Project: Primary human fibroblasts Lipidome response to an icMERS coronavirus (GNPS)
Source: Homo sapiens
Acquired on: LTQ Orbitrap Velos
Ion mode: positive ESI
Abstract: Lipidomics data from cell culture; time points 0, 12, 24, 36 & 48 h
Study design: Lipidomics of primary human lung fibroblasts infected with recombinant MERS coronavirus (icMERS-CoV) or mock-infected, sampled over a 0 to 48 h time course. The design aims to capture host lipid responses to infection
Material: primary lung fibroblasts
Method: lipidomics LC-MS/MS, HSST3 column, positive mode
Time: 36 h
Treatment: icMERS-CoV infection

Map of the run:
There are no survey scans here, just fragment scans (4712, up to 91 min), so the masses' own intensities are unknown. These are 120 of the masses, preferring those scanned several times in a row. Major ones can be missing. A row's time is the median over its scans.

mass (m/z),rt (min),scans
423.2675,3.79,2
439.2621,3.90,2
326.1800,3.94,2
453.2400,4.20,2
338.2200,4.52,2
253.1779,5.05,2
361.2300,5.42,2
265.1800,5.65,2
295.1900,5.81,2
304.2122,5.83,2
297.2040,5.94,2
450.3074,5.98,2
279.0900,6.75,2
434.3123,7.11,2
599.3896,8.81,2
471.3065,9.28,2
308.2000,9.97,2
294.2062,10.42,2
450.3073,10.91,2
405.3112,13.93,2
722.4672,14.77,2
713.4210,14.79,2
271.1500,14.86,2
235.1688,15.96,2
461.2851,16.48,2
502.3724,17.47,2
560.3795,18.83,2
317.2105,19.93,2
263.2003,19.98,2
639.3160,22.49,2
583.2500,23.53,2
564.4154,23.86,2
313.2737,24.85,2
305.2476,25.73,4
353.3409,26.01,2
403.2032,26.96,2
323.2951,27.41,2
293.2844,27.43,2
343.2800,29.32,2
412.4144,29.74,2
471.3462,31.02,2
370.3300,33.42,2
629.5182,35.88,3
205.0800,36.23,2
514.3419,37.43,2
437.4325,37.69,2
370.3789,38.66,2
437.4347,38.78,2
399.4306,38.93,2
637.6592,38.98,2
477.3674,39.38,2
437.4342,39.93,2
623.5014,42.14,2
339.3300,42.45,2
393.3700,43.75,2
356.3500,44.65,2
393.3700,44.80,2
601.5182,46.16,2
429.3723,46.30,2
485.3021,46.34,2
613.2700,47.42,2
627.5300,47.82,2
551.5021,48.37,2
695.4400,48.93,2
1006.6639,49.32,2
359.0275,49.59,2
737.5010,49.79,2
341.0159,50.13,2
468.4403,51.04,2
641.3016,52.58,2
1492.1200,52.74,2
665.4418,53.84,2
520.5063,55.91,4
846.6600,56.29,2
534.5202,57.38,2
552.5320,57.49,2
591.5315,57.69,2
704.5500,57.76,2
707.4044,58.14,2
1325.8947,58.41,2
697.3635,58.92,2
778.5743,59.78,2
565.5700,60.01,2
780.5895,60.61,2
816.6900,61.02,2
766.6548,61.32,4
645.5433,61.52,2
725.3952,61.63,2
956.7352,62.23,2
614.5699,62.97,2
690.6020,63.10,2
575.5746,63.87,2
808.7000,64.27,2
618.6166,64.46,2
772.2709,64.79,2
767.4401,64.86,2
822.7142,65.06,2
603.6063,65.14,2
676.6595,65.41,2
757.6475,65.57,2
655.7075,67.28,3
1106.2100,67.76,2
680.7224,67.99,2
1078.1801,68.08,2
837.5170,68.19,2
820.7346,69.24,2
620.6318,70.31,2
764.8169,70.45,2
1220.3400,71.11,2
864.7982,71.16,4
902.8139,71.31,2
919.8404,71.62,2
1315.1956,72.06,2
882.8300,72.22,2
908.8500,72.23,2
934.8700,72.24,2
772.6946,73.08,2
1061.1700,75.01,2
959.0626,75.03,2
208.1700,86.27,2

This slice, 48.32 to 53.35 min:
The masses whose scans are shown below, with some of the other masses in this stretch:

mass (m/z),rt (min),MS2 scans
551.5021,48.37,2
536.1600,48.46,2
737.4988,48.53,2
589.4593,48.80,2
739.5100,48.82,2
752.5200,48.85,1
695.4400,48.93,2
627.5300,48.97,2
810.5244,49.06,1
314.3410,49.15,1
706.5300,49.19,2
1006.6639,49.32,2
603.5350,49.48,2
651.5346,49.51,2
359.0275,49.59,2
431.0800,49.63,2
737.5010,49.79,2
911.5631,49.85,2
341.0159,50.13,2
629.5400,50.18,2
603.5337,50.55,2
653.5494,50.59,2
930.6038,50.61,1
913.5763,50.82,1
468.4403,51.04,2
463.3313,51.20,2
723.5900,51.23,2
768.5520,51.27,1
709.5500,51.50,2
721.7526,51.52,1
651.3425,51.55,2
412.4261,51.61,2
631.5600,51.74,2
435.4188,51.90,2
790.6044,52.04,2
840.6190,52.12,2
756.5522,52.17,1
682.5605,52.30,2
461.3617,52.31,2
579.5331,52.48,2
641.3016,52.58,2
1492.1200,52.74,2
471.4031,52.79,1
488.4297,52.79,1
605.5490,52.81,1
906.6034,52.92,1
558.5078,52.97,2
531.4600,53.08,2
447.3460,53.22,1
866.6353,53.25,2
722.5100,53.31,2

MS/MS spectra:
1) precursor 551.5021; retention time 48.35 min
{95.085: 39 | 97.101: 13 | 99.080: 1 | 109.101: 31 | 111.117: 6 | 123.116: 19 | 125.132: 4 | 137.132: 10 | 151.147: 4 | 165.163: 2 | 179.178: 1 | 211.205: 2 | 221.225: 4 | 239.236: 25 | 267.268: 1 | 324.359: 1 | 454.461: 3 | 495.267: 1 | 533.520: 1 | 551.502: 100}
Ion formula C35H67O4+; adduct and structure open. (p = 1.00). Likely class: Glycerolipids.
Peak formulas, by exact mass: 551.502 = precursor; 239.236 = C16H31O+; 221.225 = C16H29+; 211.205 = C14H27O+; 165.163 = C12H21+; 151.147 = C11H19+; 137.132 = C10H17+; 125.132 = C9H17+; 123.116 = C9H15+; 111.117 = C8H15+; 109.101 = C8H13+; 97.101 = C7H13+; 95.085 = C7H11+

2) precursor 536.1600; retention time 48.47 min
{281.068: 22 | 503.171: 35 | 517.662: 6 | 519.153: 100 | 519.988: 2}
Likely siloxane background ion. This scan alone may not settle the call. (p = 0.93)

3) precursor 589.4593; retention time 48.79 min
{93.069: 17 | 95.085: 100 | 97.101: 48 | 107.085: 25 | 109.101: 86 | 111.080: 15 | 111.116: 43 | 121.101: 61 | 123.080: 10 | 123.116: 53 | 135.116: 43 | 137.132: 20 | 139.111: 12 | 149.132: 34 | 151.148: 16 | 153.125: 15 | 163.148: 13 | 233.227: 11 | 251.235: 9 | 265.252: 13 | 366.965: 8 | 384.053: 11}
Ranked ion formulas (unconfirmed): C40H61O3+ 0.26. By mass alone: 163.148 C12H19+, 151.148 C11H19+, 149.132 C11H17+, 123.116 C9H15+, 121.101 C9H13+, 111.116 C8H15+, 109.101 C8H13+, 107.085 C8H11+, 97.101 C7H13+, 95.085 C7H11+, 93.069 C7H9+.

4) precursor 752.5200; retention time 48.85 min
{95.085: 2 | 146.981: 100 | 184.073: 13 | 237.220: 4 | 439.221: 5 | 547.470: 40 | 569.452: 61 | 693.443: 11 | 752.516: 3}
Ion formula C40H76NNaO8P+; adduct and structure open. (p = 0.99). Likely class: Glycerophospholipids.
Peak formulas, by exact mass: 752.516 = precursor; 693.443 = C37H67NaO8P+ (loss of C3H9N); 439.221 = C21H37NaO6P+; 146.981 = C2H5NaO4P+

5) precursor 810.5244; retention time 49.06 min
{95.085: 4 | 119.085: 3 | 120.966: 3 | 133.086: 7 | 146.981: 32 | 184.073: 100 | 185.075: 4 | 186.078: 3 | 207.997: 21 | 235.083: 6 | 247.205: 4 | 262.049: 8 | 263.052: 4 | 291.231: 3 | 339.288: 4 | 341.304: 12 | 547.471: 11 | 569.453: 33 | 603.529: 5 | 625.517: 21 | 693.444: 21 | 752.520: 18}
C44H77NO10P+; most likely C44H76NO10P as [M+H]+. No structure assigned. (p = 0.91). Likely class: Glycerophospholipids.
Peak formulas, by exact mass: 752.520 = C42H75NO8P+ (loss of C2H2O2); 693.444 = C39H66O8P+ (loss of C5H11NO2); 547.471 = C35H63O4+; 341.304 = C21H41O3+; 184.073 = C5H15NO4P+; 95.085 = C7H11+

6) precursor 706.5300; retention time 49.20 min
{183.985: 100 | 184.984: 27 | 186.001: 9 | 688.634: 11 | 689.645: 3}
Ion formula C38H77NO8P+; adduct and structure open. This scan alone may not settle the call. Much of the strong signal is not assigned to this ion.

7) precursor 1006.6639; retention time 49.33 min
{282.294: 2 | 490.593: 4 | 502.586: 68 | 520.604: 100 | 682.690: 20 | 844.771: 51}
Ion formula C52H96NO17+; adduct and structure open. This scan alone may not settle the call. Much of the strong signal is not assigned to this ion.

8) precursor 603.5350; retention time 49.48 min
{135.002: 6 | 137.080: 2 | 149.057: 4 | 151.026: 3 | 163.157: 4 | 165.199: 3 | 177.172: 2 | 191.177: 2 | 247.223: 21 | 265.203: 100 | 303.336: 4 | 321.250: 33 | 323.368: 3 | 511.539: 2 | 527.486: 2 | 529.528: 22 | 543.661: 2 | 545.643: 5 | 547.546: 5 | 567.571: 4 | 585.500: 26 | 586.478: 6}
Ion formula C39H71O4+; adduct and structure open. This scan alone may not settle the call.

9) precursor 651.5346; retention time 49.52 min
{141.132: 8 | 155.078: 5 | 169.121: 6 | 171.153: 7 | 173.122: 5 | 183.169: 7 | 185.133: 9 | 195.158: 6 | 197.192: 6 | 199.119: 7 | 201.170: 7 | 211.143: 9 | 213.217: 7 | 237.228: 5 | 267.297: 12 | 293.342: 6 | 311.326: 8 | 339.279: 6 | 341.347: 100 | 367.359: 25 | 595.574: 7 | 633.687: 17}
Ion formula C43H71O4+; adduct and structure open. This scan alone may not settle the call. Much of the strong signal is not assigned to this ion.

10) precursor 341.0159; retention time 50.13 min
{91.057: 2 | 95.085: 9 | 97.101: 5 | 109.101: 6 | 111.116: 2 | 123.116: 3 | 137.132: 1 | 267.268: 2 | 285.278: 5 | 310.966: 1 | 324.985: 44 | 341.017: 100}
Ranked ion formulas (unconfirmed): C16H15Cl2O2S+ 0.30. By mass alone: 111.116 C8H15+, 109.101 C8H13+, 97.101 C7H13+, 95.085 C7H11+.

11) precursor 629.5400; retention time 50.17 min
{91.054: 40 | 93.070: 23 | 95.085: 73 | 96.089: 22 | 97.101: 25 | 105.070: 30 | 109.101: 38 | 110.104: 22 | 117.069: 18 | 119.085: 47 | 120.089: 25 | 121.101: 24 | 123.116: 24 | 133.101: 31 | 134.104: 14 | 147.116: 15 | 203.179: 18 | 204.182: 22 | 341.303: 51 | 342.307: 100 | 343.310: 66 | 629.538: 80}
Ion formula probably C41H71O4+. What was isolated is the M+2 isotope of that ion. (p = 0.72)

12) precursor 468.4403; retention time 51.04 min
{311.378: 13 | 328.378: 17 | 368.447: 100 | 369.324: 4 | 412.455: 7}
Ion formula C29H58NO3+; adduct and structure open. This scan alone may not settle the call. Much of the strong signal is not assigned to this ion.

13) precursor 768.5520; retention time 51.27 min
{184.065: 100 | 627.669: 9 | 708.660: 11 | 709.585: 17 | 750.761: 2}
Tentatively the lipid PA 40:5 (C43H75O8P, [M+NH4]+). (p = 0.61)

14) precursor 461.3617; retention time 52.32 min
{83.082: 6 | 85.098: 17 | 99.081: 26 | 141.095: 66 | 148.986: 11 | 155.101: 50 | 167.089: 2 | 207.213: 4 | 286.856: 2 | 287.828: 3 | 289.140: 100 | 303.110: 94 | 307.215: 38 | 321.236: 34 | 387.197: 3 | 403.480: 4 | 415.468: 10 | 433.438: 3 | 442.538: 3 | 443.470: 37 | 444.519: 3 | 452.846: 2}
Ion formula C29H49O4+; adduct and structure open. This scan alone may not settle the call. Much of the strong signal is not assigned to this ion.

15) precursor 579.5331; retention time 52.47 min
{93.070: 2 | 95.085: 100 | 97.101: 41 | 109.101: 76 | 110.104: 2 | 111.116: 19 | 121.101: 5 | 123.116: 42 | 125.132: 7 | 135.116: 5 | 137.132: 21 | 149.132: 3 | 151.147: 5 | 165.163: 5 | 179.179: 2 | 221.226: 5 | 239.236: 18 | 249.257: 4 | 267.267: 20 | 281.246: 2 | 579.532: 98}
Ion formula probably C37H71O4+.
Peak formulas, by exact mass: 579.532 = precursor; 267.267 = C18H35O+; 239.236 = C16H31O+; 221.226 = C16H29+; 165.163 = C12H21+; 151.147 = C11H19+; 137.132 = C10H17+; 135.116 = C10H15+; 125.132 = C9H17+; 123.116 = C9H15+; 121.101 = C9H13+; 111.116 = C8H15+; 109.101 = C8H13+; 97.101 = C7H13+; 95.085 = C7H11+

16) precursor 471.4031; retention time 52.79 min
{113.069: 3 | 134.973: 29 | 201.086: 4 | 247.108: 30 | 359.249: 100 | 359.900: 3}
Ion formula C28H55O5+; adduct and structure open. This scan alone may not settle the call. Much of the strong signal is not assigned to this ion.

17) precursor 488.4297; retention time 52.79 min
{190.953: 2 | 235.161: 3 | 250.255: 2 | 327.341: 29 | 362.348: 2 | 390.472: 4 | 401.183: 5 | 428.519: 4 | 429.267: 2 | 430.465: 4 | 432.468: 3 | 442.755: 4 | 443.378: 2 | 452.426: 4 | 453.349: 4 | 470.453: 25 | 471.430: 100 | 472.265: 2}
Ion formula probably C28H58NO5+. This scan alone may not settle the call. (p = 0.80)

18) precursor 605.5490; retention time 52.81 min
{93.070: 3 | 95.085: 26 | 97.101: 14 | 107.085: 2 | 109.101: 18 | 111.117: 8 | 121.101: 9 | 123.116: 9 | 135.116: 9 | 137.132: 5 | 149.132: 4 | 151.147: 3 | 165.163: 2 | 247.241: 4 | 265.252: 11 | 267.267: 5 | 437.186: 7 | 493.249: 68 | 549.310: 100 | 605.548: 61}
Ion formula probably C39H73O4+. Much of the strong signal is not assigned to this ion.

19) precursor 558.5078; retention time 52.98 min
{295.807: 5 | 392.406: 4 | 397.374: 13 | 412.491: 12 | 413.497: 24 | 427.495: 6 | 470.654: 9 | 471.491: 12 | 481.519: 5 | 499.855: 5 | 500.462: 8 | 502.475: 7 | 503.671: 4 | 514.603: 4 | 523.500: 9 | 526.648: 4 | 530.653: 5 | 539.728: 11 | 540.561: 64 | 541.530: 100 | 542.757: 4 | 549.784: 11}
Ion formula probably C33H68NO5+. This scan alone may not settle the call.

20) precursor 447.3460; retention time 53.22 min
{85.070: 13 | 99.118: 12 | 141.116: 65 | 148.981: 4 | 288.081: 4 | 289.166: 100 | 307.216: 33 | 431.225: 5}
Ion formula probably C28H47O4+. This scan alone may not settle the call. Much of the strong signal is not assigned to this ion.

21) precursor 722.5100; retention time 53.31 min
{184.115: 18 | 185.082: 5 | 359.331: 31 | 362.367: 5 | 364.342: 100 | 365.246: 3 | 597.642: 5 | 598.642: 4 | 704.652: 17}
Ion formula C41H73NO7P+; adduct and structure open. This scan alone may not settle the call. Much of the strong signal is not assigned to this ion.

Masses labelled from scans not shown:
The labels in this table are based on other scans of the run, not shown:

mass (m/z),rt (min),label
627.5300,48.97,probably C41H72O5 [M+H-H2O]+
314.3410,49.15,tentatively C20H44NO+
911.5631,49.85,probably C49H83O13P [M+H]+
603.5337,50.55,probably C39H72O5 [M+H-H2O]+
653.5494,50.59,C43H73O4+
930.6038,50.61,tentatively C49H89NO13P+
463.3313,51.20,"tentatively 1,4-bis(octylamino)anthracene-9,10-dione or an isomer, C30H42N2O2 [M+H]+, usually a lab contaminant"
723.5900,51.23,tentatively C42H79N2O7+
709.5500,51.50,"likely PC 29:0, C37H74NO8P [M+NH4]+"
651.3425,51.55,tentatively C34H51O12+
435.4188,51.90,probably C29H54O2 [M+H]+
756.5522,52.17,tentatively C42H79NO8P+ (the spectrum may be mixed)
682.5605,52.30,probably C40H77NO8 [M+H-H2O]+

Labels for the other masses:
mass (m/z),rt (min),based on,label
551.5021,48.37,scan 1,C35H67O4+
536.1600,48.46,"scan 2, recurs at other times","probably a siloxane background ion (perhaps background, or a peak's tail)"
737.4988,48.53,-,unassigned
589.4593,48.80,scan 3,unassigned
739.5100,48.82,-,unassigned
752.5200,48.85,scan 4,C40H76NNaO8P+
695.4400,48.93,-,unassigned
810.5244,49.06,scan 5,probably C44H76NO10P [M+H]+
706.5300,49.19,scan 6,probably C38H77NO8P+ (the spectrum may be mixed)
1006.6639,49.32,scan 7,probably C52H96NO17+ (the spectrum may be mixed)
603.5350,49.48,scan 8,probably C39H71O4+
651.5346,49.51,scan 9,probably C43H71O4+ (the spectrum may be mixed)
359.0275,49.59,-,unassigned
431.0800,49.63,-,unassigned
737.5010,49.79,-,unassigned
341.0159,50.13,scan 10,unassigned
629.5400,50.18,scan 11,perhaps an isotope peak of C41H71O4+
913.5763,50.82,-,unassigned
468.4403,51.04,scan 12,probably C29H58NO3+ (the spectrum may be mixed)
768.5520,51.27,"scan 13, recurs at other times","tentatively PA 40:5, C43H75O8P [M+NH4]+ (perhaps background, or a peak's tail)"
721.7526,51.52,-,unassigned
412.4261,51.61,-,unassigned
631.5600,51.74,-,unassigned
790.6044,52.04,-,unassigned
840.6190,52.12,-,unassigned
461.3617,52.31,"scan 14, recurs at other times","probably C29H49O4+ (the spectrum may be mixed) (perhaps background, or a peak's tail)"
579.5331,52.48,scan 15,tentatively C37H71O4+
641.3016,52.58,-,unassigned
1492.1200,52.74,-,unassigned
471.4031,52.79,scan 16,probably C28H55O5+ (the spectrum may be mixed)
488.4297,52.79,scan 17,tentatively C28H58NO5+
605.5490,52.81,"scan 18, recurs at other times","tentatively C39H73O4+ (the spectrum may be mixed) (perhaps background, or a peak's tail)"
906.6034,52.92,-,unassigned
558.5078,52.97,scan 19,tentatively C33H68NO5+
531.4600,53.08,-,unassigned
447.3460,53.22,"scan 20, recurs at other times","tentatively C28H47O4+ (the spectrum may be mixed) (perhaps background, or a peak's tail)"
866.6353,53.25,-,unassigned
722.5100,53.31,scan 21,probably C41H73NO7P+ (the spectrum may be mixed)